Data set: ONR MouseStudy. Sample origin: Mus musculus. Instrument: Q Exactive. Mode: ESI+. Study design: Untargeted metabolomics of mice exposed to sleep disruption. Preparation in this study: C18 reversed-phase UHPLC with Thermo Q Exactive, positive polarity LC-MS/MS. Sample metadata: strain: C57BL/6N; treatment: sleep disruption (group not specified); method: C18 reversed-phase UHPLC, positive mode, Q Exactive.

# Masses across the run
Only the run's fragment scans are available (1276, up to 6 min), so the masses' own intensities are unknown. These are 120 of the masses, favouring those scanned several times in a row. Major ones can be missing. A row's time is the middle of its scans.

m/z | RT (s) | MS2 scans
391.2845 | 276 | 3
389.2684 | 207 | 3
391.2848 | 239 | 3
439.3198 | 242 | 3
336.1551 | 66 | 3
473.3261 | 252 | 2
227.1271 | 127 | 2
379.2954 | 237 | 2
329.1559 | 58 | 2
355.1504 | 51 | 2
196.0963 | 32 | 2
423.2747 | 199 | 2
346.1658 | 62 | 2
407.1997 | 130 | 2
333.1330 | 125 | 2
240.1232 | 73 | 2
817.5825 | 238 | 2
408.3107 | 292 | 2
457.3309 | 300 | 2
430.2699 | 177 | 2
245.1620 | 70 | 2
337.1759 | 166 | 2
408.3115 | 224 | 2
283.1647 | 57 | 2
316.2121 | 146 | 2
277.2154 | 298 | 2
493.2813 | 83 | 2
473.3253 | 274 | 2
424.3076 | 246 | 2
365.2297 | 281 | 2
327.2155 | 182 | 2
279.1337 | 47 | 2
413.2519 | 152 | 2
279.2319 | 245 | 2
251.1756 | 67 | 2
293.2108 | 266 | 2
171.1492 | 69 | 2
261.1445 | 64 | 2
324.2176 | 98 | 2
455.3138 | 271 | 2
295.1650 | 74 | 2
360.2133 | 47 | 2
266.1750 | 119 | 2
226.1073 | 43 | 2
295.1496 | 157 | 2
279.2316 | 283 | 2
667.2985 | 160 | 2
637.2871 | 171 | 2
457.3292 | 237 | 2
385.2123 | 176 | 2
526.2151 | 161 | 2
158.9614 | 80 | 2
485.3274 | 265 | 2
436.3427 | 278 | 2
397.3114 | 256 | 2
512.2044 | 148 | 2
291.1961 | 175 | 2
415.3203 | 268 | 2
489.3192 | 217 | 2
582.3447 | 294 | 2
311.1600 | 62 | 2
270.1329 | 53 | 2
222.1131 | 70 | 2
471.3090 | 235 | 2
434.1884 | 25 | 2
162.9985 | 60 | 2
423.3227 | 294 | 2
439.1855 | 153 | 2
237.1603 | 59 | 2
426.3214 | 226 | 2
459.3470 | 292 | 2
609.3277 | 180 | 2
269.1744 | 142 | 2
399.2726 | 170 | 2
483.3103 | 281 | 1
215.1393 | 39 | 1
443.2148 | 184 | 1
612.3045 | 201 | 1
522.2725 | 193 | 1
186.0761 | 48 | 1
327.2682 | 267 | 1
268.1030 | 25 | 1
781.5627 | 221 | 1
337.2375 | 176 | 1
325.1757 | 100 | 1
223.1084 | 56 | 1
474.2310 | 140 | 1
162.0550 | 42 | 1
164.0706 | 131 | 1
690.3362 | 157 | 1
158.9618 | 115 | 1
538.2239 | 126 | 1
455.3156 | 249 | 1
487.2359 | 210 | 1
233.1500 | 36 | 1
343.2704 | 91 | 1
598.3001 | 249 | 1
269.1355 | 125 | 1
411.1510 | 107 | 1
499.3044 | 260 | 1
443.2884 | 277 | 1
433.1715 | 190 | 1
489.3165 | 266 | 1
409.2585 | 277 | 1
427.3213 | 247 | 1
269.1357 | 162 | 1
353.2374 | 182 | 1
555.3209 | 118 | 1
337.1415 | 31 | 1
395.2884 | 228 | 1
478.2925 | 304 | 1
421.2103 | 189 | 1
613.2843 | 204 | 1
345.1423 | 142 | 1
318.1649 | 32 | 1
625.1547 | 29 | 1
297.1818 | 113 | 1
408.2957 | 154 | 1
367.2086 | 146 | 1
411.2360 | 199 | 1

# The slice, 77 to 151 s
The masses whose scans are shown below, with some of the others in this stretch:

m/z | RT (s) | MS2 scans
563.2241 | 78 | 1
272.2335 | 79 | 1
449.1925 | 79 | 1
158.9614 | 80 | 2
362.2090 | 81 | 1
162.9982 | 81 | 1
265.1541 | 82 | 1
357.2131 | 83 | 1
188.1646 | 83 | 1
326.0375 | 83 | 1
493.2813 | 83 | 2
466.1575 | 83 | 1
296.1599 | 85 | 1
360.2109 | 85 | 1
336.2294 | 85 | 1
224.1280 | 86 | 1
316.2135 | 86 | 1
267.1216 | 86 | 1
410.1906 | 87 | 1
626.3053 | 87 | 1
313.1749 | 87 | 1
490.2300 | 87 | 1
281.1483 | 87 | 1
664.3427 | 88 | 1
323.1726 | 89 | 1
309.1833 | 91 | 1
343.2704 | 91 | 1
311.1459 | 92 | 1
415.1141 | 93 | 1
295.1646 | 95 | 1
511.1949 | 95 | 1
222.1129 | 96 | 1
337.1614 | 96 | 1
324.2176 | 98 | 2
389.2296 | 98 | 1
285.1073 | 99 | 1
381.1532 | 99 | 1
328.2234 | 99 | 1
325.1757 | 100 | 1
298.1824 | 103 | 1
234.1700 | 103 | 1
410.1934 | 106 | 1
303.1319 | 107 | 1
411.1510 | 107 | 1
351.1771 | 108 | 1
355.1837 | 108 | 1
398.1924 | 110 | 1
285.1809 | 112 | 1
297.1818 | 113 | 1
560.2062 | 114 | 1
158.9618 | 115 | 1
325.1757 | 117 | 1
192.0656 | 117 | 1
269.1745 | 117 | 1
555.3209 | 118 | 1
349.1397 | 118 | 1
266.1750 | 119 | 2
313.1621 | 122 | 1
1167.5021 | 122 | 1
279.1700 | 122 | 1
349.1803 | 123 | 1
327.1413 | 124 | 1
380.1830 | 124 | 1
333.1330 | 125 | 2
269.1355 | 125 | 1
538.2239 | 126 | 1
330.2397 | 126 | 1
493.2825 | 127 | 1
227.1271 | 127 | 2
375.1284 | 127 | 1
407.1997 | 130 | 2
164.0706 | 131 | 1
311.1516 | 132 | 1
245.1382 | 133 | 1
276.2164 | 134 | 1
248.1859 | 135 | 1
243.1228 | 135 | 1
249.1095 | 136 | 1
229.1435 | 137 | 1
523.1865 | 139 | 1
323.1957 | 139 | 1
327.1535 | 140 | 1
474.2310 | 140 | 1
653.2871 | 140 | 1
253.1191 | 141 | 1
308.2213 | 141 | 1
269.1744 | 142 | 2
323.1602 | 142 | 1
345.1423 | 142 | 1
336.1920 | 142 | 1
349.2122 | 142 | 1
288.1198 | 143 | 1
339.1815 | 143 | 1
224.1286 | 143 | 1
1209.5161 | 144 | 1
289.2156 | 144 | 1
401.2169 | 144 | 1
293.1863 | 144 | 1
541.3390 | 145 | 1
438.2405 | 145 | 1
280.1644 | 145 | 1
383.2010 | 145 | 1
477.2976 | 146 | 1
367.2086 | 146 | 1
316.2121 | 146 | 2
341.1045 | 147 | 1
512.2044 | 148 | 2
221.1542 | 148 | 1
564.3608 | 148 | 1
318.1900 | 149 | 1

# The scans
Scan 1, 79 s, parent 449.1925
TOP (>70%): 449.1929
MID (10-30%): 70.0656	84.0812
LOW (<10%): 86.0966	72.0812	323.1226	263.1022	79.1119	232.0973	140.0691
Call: Small ions: 86.0966 C5H12N+, 84.0812 C5H10N+, 72.0812 C4H10N+, 70.0656 C4H8N+. Possible markers: 86.0966 (leucine or isoleucine immonium), 84.0812 (lysine or pipecolate immonium), 70.0656 (proline immonium). Formula candidates: C22H29N2O8+, score 0.28.

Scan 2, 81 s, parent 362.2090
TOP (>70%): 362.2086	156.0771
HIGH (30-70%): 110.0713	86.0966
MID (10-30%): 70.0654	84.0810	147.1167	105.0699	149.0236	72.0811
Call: Tentative composition C19H28N3O4+. Estimated probability 0.68.
Annotated peaks:
- 70.0654: C4H8N+
- 72.0811: C4H10N+
- 84.0810: C5H10N+
- 86.0966: C5H12N+
- 105.0699: C8H9+
- 110.0713: C5H8N3+
- 147.1167: C11H15+
- 149.0236: C8H5O3+
- 156.0771: C6H10N3O2+
- 362.2086: precursor

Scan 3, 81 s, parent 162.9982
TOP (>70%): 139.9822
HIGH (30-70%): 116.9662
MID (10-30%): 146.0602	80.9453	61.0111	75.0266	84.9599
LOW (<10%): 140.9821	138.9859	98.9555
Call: Reads as inorganic or metal-containing ion. Estimated probability 0.80.

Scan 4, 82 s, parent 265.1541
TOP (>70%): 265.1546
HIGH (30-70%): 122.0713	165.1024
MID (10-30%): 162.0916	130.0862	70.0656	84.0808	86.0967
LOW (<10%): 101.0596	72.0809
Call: Likely formula C14H20N2O3 ([M+H]+, ion C14H21N2O3+). Estimated probability 0.77.
Annotated peaks:
- 70.0656: C4H8N+
- 72.0809: C4H10N+
- 84.0808: C5H10N+
- 86.0967: C5H12N+
- 101.0596: C5H9O2+
- 130.0862: C6H12NO2+
- 162.0916: C10H12NO+
- 165.1024: C9H13N2O+
- 265.1546: precursor

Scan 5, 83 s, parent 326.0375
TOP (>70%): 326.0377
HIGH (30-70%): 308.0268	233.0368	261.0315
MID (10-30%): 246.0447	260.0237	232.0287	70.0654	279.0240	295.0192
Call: Likely Urothion, CSc1c(C(O)CO)sc2nc3nc(N)[nH]c(=O)c3nc12 (C11H11N5O3S2, [M+H]+). Estimated probability 0.77. Class: Pteridines and derivatives.
Chance of each structure for C11H11N5O3S2 [M+H]+:
- Urothion, CSc1c(C(O)CO)sc2nc3nc(N)[nH]c(=O)c3nc12: 77%
- not listed: 23%
Annotated peaks:
- 70.0654: C4H8N+
- 232.0287: C9H6N5OS+ loss of C2H6O2S
- 246.0447: C10H8N5OS+ loss of CH4O2S
- 260.0237: C10H6N5O2S+
- 261.0315: C10H7N5O2S+•
- 279.0240: C10H9N5OS2+•
- 295.0192: C10H9N5O2S2+•
- 308.0268: C11H10N5O2S2+ loss of H2O
- 326.0377: precursor

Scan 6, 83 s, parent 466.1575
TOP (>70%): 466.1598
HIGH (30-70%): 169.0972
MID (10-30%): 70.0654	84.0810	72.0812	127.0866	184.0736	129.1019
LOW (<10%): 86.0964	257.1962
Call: Small ions: 86.0964 C5H12N+, 84.0810 C5H10N+, 72.0812 C4H10N+, 70.0654 C4H8N+. Possible markers: 84.0810 (lysine or pipecolate immonium), 70.0654 (proline immonium).

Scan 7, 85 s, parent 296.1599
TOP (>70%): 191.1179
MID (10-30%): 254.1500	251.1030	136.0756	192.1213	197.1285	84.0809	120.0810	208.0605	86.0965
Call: Likely formula C14H18N2O4 ([M+NH4]+, ion C14H22N3O4+). Estimated probability 0.78.
Annotated peaks:
- 84.0809: C5H10N+
- 86.0965: C5H12N+
- 120.0810: C8H10N+
- 136.0756: C8H10NO+
- 191.1179: C11H15N2O+
- 197.1285: C10H17N2O2+ loss of C4H5NO2
- 208.0605: C10H10NO4+ loss of C4H12N2
- 251.1030: C12H15N2O4+ loss of C2H7N
- 254.1500: C12H20N3O3+ loss of C2H2O

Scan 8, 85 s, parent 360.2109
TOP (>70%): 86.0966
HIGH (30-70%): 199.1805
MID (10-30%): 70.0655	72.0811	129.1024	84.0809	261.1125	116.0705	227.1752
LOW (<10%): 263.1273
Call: Likely formula C16H29N3O6 ([M+H]+, ion C16H30N3O6+). This scan alone may not settle the call. Estimated probability 0.76.
Annotated peaks:
- 70.0655: C4H8N+
- 72.0811: C4H10N+
- 84.0809: C5H10N+
- 86.0966: C5H12N+
- 116.0705: C5H10NO2+
- 129.1024: C6H13N2O+
- 199.1805: C11H23N2O+
- 227.1752: C12H23N2O2+
- 263.1273: C15H19O4+

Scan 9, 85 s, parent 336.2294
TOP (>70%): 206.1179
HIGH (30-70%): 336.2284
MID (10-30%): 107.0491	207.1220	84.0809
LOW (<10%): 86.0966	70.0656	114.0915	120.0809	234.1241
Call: Tentative composition C18H30N3O3+. Estimated probability 0.57.
Chance of each structure for C18H29N3O3 [M+H]+:
- CC(=O)NCCCCNCCCNC(=O)CCc1ccc(O)cc1 (in silico): 17%
- not listed: 83%
Annotated peaks:
- 70.0656: C4H8N+
- 84.0809: C5H10N+
- 86.0966: C5H12N+
- 107.0491: C7H7O+
- 114.0915: C6H12NO+
- 120.0809: C8H10N+
- 206.1179: C12H16NO2+
- 234.1241: C12H16N3O2+
- 336.2284: precursor

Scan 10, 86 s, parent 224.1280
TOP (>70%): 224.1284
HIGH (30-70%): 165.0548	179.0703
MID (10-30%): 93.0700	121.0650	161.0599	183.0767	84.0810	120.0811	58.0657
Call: Tentative composition C12H18NO3+. Estimated probability 0.54.
Annotated peaks:
- 58.0657: C3H8N+
- 84.0810: C5H10N+
- 93.0700: C7H9+
- 120.0811: C8H10N+
- 121.0650: C8H9O+
- 161.0599: C10H9O2+
- 165.0548: C9H9O3+ loss of C3H9N
- 179.0703: C10H11O3+ loss of C2H7N
- 224.1284: precursor

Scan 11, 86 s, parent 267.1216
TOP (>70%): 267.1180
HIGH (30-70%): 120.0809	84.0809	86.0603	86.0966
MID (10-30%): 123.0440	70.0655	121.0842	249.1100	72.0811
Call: Small ions: 120.0809 C8H10N+, 86.0966 C5H12N+, 86.0603 C4H8NO+, 84.0809 C5H10N+, 72.0811 C4H10N+, 70.0655 C4H8N+. Possible markers: 120.0809 (phenylalanine immonium), 86.0966 (leucine or isoleucine immonium), 84.0809 (lysine or pipecolate immonium).

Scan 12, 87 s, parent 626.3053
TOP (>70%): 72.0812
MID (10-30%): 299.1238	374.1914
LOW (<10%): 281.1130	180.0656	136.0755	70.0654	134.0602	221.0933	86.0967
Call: Small ions: 72.0812 C4H10N+, 70.0654 C4H8N+.

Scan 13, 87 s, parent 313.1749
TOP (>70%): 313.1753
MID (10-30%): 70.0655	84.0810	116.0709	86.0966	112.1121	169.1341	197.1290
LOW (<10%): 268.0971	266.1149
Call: Tentative composition C15H25N2O5+. This ion alone may not settle the call. Estimated probability 0.82.
Annotated peaks:
- 70.0655: C4H8N+
- 84.0810: C5H10N+
- 86.0966: C5H12N+
- 112.1121: C7H14N+
- 116.0709: C5H10NO2+
- 169.1341: C9H17N2O+
- 197.1290: C10H17N2O2+
- 266.1149: C14H18O5+•
- 313.1753: precursor

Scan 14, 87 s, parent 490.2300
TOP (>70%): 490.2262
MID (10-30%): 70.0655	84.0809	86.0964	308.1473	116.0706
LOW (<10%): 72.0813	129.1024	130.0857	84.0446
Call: Tentative composition C22H36NO11+. This scan alone may not settle the call. Estimated probability 0.66.
Chance of each structure:
- C=CC1C(OC2OC(CO)C(O)C(O)C2O)OC=C(C(=O)OC)C1CC(=O)OCC[N+](C)(C)C as [M]+ (in silico): 9%
- C=C(C)CCOC(=O)CC1C(C(=O)OC)=COC(OC2OC(CO)C(O)C(O)C2O)C1=CC as [M+NH4]+: 8%
- not listed: 83%
Annotated peaks:
- 70.0655: C4H8N+
- 72.0813: C4H10N+
- 84.0446: C4H6NO+
- 84.0809: C5H10N+
- 86.0964: C5H12N+
- 116.0706: C5H10NO2+
- 130.0857: C6H12NO2+
- 490.2262: precursor

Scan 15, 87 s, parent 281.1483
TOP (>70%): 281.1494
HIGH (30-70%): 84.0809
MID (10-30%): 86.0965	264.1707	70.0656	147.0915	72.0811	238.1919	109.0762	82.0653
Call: Tentative composition C14H21N2O4+. This scan alone may not settle the call. Estimated probability 0.88.
Annotated peaks:
- 70.0656: C4H8N+
- 72.0811: C4H10N+
- 82.0653: C5H8N+
- 84.0809: C5H10N+
- 86.0965: C5H12N+
- 109.0762: C6H9N2+
- 147.0915: C9H11N2+
- 281.1494: precursor

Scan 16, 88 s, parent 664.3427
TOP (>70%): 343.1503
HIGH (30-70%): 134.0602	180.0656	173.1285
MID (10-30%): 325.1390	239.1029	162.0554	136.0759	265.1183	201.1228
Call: Tentative composition C29H46N9O9+. This ion alone may not settle the call. Estimated probability 0.55.
Annotated peaks:
- 134.0602: C8H8NO+
- 136.0759: C8H10NO+
- 162.0554: C9H8NO2+
- 173.1285: C8H17N2O2+
- 180.0656: C9H10NO3+
- 201.1228: C9H17N2O3+
- 325.1390: C15H21N2O6+

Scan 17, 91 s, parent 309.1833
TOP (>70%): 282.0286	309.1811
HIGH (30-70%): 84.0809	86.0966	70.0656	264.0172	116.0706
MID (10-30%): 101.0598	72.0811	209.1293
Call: Tentative composition C16H25N2O4+. Estimated probability 0.53.
Annotated peaks:
- 70.0656: C4H8N+
- 72.0811: C4H10N+
- 84.0809: C5H10N+
- 86.0966: C5H12N+
- 101.0598: C5H9O2+
- 116.0706: C5H10NO2+
- 209.1293: C11H17N2O2+
- 309.1811: precursor

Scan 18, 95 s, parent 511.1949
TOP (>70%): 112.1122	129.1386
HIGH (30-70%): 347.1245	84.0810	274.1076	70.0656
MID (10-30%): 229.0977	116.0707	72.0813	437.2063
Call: Tentative composition C23H31N2O11+. Estimated probability 0.54.
Annotated peaks:
- 70.0656: C4H8N+
- 72.0813: C4H10N+
- 84.0810: C5H10N+
- 112.1122: C7H14N+
- 116.0707: C5H10NO2+
- 129.1386: C7H17N2+
- 229.0977: C13H13N2O2+
- 274.1076: C15H16NO4+
- 347.1245: C17H19N2O6+
- 437.2063: C22H31NO8+•

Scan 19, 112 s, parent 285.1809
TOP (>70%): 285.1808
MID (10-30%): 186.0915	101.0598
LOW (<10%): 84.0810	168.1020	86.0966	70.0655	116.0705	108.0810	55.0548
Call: Tentative composition C14H25N2O4+. Estimated probability 0.59.
Annotated peaks:
- 55.0548: C4H7+
- 70.0655: C4H8N+
- 84.0810: C5H10N+
- 86.0966: C5H12N+
- 101.0598: C5H9O2+
- 108.0810: C7H10N+
- 116.0705: C5H10NO2+
- 168.1020: C9H14NO2+
- 186.0915: C12H12NO+
- 285.1808: precursor

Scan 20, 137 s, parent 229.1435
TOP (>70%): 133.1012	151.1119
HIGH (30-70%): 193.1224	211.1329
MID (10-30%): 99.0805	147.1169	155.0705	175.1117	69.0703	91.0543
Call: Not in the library, but it fragments like 12-hydroxyjasmonic acid (O=C(O)CC1CCC(=O)C1CC=CCCO) offset by +2.0157 = +H2. That gives C12H20O4 ([M+H]+). The formula is firmer than the structure.
Annotated peaks:
- 91.0543: C7H7+
- 99.0805: C6H11O+
- 147.1169: C11H15+
- 151.1119: C10H15O+ loss of C2H6O3
- 155.0705: C8H11O3+ loss of C4H10O
- 175.1117: C12H15O+ loss of 3 H2O
- 193.1224: C12H17O2+ loss of 2 H2O
- 211.1329: C12H19O3+ loss of H2O

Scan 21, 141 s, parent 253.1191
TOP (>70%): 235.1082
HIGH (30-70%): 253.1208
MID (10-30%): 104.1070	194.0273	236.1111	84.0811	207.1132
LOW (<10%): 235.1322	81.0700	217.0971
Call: Likely formula C12H16N2O4 ([M+H]+, ion C12H17N2O4+). Estimated probability 0.88.
Chance of each structure for C12H16N2O4 [M+H]+:
- 3-ethyl-2,5-pyrazinedipropanoic acid, CCc1nc(CCC(=O)O)cnc1CCC(=O)O: 31%
- Cc1nc(CCC(=O)O)c(C)nc1CCC(=O)O: 13%
- OCC1Cc2nc3c(nc2CO1)C(CO)OCC3: 5%
- not listed: 51%
Annotated peaks:
- 81.0700: C6H9+
- 84.0811: C5H10N+
- 207.1132: C11H15N2O2+ loss of CH2O2
- 217.0971: C12H13N2O2+ loss of 2 H2O
- 235.1082: C12H15N2O3+ loss of H2O
- 253.1208: precursor

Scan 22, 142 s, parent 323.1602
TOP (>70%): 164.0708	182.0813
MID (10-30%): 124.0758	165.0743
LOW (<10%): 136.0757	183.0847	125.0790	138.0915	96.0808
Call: Tentative composition C16H23N2O5+. Estimated probability 0.51.
Annotated peaks:
- 124.0758: C7H10NO+
- 136.0757: C8H10NO+
- 164.0708: C9H10NO2+
- 182.0813: C9H12NO3+

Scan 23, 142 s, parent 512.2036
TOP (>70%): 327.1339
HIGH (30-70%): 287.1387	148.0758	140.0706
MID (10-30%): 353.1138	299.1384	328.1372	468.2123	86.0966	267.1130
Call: Tentative composition C26H30N3O8+. Estimated probability 0.75.
Annotated peaks:
- 86.0966: C5H12N+
- 140.0706: C7H10NO2+
- 148.0758: C9H10NO+
- 267.1130: C16H15N2O2+
- 287.1387: C16H19N2O3+
- 299.1384: C17H19N2O3+
- 327.1339: C18H19N2O4+
- 353.1138: C19H17N2O5+
- 468.2123: C25H30N3O6+ loss of CO2

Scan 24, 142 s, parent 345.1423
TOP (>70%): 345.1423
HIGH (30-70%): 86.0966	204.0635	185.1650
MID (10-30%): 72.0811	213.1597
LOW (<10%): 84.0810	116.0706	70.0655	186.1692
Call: Small ions: 116.0706 C5H10NO2+, 86.0966 C5H12N+, 84.0810 C5H10N+, 72.0811 C4H10N+, 70.0655 C4H8N+. Formula candidates: C16H22N2NaO5+, score 0.09.

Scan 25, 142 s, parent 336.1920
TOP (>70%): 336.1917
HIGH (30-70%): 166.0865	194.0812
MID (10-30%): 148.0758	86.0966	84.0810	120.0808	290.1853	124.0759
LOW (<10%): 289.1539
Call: Tentatively Ile-Gly-Phe, CCC(C)C(N)C(=O)NCC(=O)NC(Cc1ccccc1)C(=O)O or a related isomer (C17H25N3O4, [M+H]+). Estimated probability 0.52. Class: Polypeptides. This scan alone may not settle the call.
Annotated peaks:
- 84.0810: C5H10N+
- 86.0966: C5H12N+
- 120.0808: C8H10N+
- 124.0759: C7H10NO+
- 148.0758: C9H10NO+
- 166.0865: C9H12NO2+
- 194.0812: C10H12NO3+
- 289.1539: C16H21N2O3+ loss of CH5NO
- 290.1853: C16H24N3O2+ loss of CH2O2
- 336.1917: precursor

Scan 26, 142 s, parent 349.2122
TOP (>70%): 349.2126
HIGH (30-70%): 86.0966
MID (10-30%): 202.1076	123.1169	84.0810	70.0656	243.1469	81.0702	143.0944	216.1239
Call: Tentative composition C19H29N2O4+. Estimated probability 0.77.
Annotated peaks:
- 70.0656: C4H8N+
- 81.0702: C6H9+
- 84.0810: C5H10N+
- 86.0966: C5H12N+
- 123.1169: C9H15+
- 202.1076: C9H16NO4+
- 216.1239: C10H18NO4+
- 349.2126: precursor

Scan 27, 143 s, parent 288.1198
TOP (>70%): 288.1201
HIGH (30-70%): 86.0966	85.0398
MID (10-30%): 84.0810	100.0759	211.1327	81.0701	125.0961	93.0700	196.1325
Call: Tentative composition C14H19NNaO4+. Estimated probability 0.54.
Annotated peaks:
- 81.0701: C6H9+
- 84.0810: C5H10N+
- 86.0966: C5H12N+
- 93.0700: C7H9+
- 100.0759: C5H10NO+
- 125.0961: C8H13O+
- 196.1325: C11H18NO2+ loss of C3HNaO2
- 211.1327: C12H19O3+ loss of C2NNaO
- 288.1201: precursor

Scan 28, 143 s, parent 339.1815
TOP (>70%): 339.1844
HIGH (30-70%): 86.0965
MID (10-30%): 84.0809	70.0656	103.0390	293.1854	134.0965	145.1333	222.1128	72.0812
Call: Small ions: 134.0965 C9H12N+, 103.0390 C4H7O3+, 86.0965 C5H12N+, 84.0809 C5H10N+, 72.0812 C4H10N+, 70.0656 C4H8N+. Possible markers: 86.0965 (leucine or isoleucine immonium), 84.0809 (lysine or pipecolate immonium), 70.0656 (proline immonium). Formula candidates: C19H23N4O2+, score 0.16.

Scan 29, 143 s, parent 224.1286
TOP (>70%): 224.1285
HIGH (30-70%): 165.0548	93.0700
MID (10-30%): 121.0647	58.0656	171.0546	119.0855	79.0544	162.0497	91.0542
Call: Tentative composition C12H18NO3+. Estimated probability 0.86.
Annotated peaks:
- 58.0656: C3H8N+
- 79.0544: C6H7+
- 91.0542: C7H7+
- 93.0700: C7H9+
- 119.0855: C9H11+
- 121.0647: C8H9O+
- 165.0548: C9H9O3+ loss of C3H9N
- 224.1285: precursor

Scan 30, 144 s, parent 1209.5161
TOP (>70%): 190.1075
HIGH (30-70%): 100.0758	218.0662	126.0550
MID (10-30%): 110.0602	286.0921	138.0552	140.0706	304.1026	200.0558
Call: Small ions: 138.0552 C7H8NO2+.

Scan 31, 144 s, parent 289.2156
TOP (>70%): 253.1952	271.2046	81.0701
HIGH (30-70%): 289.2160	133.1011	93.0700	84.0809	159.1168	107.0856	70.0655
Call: Neutral losses: H2O to 271.2046, 2 H2O to 253.1952. Small ions: 159.1168 C12H15+, 107.0856 C8H11+, 93.0700 C7H9+, 84.0809 C5H10N+, 81.0701 C6H9+, 70.0655 C4H8N+. Possible markers: 84.0809 (lysine or pipecolate immonium), 70.0655 (proline immonium).

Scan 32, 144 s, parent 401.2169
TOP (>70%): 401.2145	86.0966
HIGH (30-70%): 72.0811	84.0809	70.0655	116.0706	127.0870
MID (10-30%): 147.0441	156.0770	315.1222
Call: Small ions: 127.0870 C6H11N2O+, 116.0706 C5H10NO2+, 86.0966 C5H12N+, 84.0809 C5H10N+, 72.0811 C4H10N+, 70.0655 C4H8N+. Possible markers: 86.0966 (leucine or isoleucine immonium), 84.0809 (lysine or pipecolate immonium), 70.0655 (proline immonium).

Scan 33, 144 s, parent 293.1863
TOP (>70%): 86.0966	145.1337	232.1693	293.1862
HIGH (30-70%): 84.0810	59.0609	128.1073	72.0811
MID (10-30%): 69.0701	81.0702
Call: Tentative composition C16H25N2O3+. Estimated probability 0.53.
Annotated peaks:
- 59.0609: C2H7N2+
- 69.0701: C5H9+
- 72.0811: C4H10N+
- 81.0702: C6H9+
- 84.0810: C5H10N+
- 86.0966: C5H12N+
- 128.1073: C7H14NO+
- 145.1337: C7H17N2O+
- 232.1693: C15H22NO+ loss of CH3NO2
- 293.1862: precursor

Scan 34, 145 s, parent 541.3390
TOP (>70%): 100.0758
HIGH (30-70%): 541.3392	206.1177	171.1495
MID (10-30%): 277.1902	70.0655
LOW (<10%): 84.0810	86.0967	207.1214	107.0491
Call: Likely formula C30H44N4O5 ([M+H]+, ion C30H45N4O5+). Estimated probability 0.84.
Chance of each structure for C30H44N4O5 [M+H]+:
- CC(=O)NCCCNCCCCN(CCCNC(=O)CCc1ccc(O)cc1)C(=O)CCc1ccc(O)cc1 (in silico): 20%
- not listed: 80%
Annotated peaks:
- 70.0655: C4H8N+
- 84.0810: C5H10N+
- 86.0967: C5H12N+
- 100.0758: C5H10NO+
- 107.0491: C7H7O+
- 171.1495: C9H19N2O+
- 206.1177: C12H16NO2+
- 277.1902: C16H25N2O2+
- 541.3392: precursor

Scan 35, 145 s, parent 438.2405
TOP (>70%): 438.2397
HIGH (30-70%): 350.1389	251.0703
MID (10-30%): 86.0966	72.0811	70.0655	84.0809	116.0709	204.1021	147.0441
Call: Likely formula C25H31N3O4 ([M+H]+, ion C25H32N3O4+). This scan alone may not settle the call. Estimated probability 0.86.
Chance of each structure for C25H31N3O4 [M+H]+:
- Lunarine, O=C1CCC23C=CC(=O)NCCCCNCCCNC(=O)C=Cc4ccc(c2c4)OC3C1: 15%
- Dicoumaroyl Spermidine, O=C(C=Cc1ccc(O)cc1)NCCCCNCCCNC(=O)C=Cc1ccc(O)cc1: 12%
- O=C1CCC23C=CC(=O)NCCCNCCCCNC(=O)C=Cc4ccc(c2c4)OC3C1: 3%
- not listed: 70%
Annotated peaks:
- 70.0655: C4H8N+
- 72.0811: C4H10N+
- 84.0809: C5H10N+
- 86.0966: C5H12N+
- 116.0709: C5H10NO2+
- 147.0441: C9H7O2+
- 204.1021: C12H14NO2+
- 251.0703: C16H11O3+
- 350.1389: C21H20NO4+ loss of C4H12N2
- 438.2397: precursor

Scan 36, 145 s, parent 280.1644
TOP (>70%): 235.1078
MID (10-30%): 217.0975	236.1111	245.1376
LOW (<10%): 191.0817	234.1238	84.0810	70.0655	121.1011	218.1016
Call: Tentative composition C14H22N3O3+. Estimated probability 0.66.
Annotated peaks:
- 84.0810: C5H10N+
- 191.0817: C10H11N2O2+ loss of C4H11NO
- 217.0975: C12H13N2O2+
- 234.1238: C12H16N3O2+ loss of C2H6O
- 235.1078: C12H15N2O3+ loss of C2H7N

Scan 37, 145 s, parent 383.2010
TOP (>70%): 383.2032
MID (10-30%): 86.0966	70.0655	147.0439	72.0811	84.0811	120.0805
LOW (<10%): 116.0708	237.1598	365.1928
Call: Small ions: 120.0805 C8H10N+, 116.0708 C5H10NO2+, 86.0966 C5H12N+, 84.0811 C5H10N+, 72.0811 C4H10N+, 70.0655 C4H8N+. Possible markers: 120.0805 (phenylalanine immonium), 86.0966 (leucine or isoleucine immonium), 84.0811 (lysine or pipecolate immonium).

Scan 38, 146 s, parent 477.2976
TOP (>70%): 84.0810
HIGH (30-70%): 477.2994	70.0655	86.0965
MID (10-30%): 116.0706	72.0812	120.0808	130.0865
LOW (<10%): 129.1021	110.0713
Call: Small ions: 130.0865 C6H12NO2+, 120.0808 C8H10N+, 116.0706 C5H10NO2+, 86.0965 C5H12N+, 84.0810 C5H10N+, 72.0812 C4H10N+, 70.0655 C4H8N+. Possible markers: 120.0808 (phenylalanine immonium), 86.0965 (leucine or isoleucine immonium), 84.0810 (lysine or pipecolate immonium).

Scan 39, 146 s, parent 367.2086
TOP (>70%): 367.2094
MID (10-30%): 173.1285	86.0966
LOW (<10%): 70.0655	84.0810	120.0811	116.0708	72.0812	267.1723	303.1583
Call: Small ions: 120.0811 C8H10N+, 116.0708 C5H10NO2+, 86.0966 C5H12N+, 84.0810 C5H10N+, 72.0812 C4H10N+, 70.0655 C4H8N+. Possible markers: 120.0811 (phenylalanine immonium), 86.0966 (leucine or isoleucine immonium), 84.0810 (lysine or pipecolate immonium).

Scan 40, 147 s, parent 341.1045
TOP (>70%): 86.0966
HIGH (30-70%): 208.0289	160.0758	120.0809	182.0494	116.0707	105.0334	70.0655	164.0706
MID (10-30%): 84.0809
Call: Formula candidates: C19H18ClN2O2+, score 0.51. If right, neutral C19H17ClN2O2, [M+H]+. If C19H18ClN2O2+: assigned ions: 164.0706 C9H10NO2+, 160.0758 C10H10NO+, 120.0809 C8H10N+, 116.0707 C5H10NO2+, 105.0334 C7H5O+, 86.0966 C5H12N+, 84.0809 C5H10N+, 70.0655 C4H8N+.

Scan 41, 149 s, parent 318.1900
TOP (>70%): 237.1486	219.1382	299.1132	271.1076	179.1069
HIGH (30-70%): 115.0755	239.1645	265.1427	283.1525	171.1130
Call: Tentative composition C15H28NO6+. Estimated probability 0.69.
Annotated peaks:
- 115.0755: C6H11O2+
- 219.1382: C14H19O2+
- 237.1486: C14H21O3+
- 239.1645: C14H23O3+ loss of CH5NO3
- 265.1427: C15H21O4+ loss of 2 H2O + NH3

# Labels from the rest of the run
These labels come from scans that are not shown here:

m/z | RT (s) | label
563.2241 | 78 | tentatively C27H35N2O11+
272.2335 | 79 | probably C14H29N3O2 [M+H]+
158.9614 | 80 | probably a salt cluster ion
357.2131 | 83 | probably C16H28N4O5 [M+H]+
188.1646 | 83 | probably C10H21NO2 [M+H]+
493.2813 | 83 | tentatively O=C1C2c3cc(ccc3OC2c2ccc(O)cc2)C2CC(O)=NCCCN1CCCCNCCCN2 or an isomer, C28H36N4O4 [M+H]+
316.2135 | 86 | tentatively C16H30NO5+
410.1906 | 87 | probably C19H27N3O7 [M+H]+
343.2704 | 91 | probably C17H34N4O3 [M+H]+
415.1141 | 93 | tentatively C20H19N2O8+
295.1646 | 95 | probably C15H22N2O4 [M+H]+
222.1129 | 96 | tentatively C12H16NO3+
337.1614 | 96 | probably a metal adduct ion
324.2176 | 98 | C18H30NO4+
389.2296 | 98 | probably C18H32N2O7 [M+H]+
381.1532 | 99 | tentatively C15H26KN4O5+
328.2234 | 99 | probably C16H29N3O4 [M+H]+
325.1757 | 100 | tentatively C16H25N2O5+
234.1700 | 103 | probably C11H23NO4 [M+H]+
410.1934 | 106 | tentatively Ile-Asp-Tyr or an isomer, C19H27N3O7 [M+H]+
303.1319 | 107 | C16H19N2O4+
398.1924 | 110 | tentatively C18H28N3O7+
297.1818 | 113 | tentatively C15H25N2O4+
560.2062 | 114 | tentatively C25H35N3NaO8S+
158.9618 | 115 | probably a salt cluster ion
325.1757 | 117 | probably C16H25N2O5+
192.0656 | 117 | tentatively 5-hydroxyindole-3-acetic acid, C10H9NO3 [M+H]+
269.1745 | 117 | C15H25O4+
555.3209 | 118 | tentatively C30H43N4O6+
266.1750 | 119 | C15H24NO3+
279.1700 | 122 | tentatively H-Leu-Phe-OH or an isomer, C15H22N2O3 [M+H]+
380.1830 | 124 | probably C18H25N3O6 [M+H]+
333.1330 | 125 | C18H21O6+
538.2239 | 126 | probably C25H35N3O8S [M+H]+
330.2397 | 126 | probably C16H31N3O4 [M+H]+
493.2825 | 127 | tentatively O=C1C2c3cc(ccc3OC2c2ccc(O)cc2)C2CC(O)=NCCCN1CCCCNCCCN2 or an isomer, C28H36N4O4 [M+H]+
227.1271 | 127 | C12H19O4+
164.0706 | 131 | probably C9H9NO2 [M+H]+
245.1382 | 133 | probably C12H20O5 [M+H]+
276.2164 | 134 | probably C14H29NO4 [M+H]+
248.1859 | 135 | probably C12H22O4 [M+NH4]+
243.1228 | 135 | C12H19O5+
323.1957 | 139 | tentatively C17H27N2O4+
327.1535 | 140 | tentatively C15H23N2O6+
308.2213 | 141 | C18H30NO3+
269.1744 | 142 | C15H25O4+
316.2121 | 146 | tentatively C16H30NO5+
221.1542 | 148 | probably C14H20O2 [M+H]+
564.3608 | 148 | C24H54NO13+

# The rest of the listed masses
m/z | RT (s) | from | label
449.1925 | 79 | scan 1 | unlabelled
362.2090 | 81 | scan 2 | tentatively C19H28N3O4+
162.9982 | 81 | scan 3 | probably an inorganic or metal-containing ion
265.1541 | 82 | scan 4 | probably C14H20N2O3 [M+H]+
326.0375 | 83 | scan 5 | likely Urothion, C11H11N5O3S2 [M+H]+
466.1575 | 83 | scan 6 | unlabelled
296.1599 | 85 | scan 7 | probably C14H18N2O4 [M+NH4]+
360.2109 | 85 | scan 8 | probably C16H29N3O6 [M+H]+
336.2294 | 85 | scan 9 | tentatively C18H30N3O3+
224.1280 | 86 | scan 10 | tentatively C12H18NO3+
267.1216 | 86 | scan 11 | unlabelled
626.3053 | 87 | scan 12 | unlabelled
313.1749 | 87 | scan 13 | tentatively C15H25N2O5+
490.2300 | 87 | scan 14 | tentatively C22H36NO11+
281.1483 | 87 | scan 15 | tentatively C14H21N2O4+
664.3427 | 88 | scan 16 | tentatively C29H46N9O9+
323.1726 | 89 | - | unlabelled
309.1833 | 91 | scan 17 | tentatively C16H25N2O4+
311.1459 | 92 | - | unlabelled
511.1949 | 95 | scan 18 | tentatively C23H31N2O11+
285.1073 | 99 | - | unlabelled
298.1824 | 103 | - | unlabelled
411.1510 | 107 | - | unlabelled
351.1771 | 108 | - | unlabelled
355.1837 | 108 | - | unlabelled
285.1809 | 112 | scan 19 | tentatively C14H25N2O4+
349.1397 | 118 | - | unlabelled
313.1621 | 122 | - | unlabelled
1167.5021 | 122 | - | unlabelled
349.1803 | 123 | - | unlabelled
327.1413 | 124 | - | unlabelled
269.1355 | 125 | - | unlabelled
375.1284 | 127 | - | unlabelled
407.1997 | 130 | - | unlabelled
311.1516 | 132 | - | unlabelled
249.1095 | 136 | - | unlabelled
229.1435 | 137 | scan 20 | probably C12H20O4 [M+H]+
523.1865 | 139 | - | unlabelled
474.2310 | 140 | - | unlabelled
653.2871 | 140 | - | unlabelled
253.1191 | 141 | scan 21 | probably C12H16N2O4 [M+H]+
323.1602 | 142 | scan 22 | tentatively C16H23N2O5+
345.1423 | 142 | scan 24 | unlabelled
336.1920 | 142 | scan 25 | tentatively Ile-Gly-Phe or an isomer, C17H25N3O4 [M+H]+
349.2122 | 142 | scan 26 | tentatively C19H29N2O4+
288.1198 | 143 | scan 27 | tentatively C14H19NNaO4+
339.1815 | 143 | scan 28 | unlabelled
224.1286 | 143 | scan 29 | tentatively C12H18NO3+
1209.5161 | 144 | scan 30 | unlabelled
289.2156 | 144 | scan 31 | unlabelled
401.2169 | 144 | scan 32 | unlabelled
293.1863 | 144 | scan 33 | tentatively C16H25N2O3+
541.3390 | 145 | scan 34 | probably C30H44N4O5 [M+H]+
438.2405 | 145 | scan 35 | probably C25H31N3O4 [M+H]+
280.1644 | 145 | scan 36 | tentatively C14H22N3O3+
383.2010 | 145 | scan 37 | unlabelled
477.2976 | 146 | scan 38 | unlabelled
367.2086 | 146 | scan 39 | unlabelled
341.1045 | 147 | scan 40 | unlabelled
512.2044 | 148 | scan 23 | tentatively C26H30N3O8+
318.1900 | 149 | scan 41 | tentatively C15H28NO6+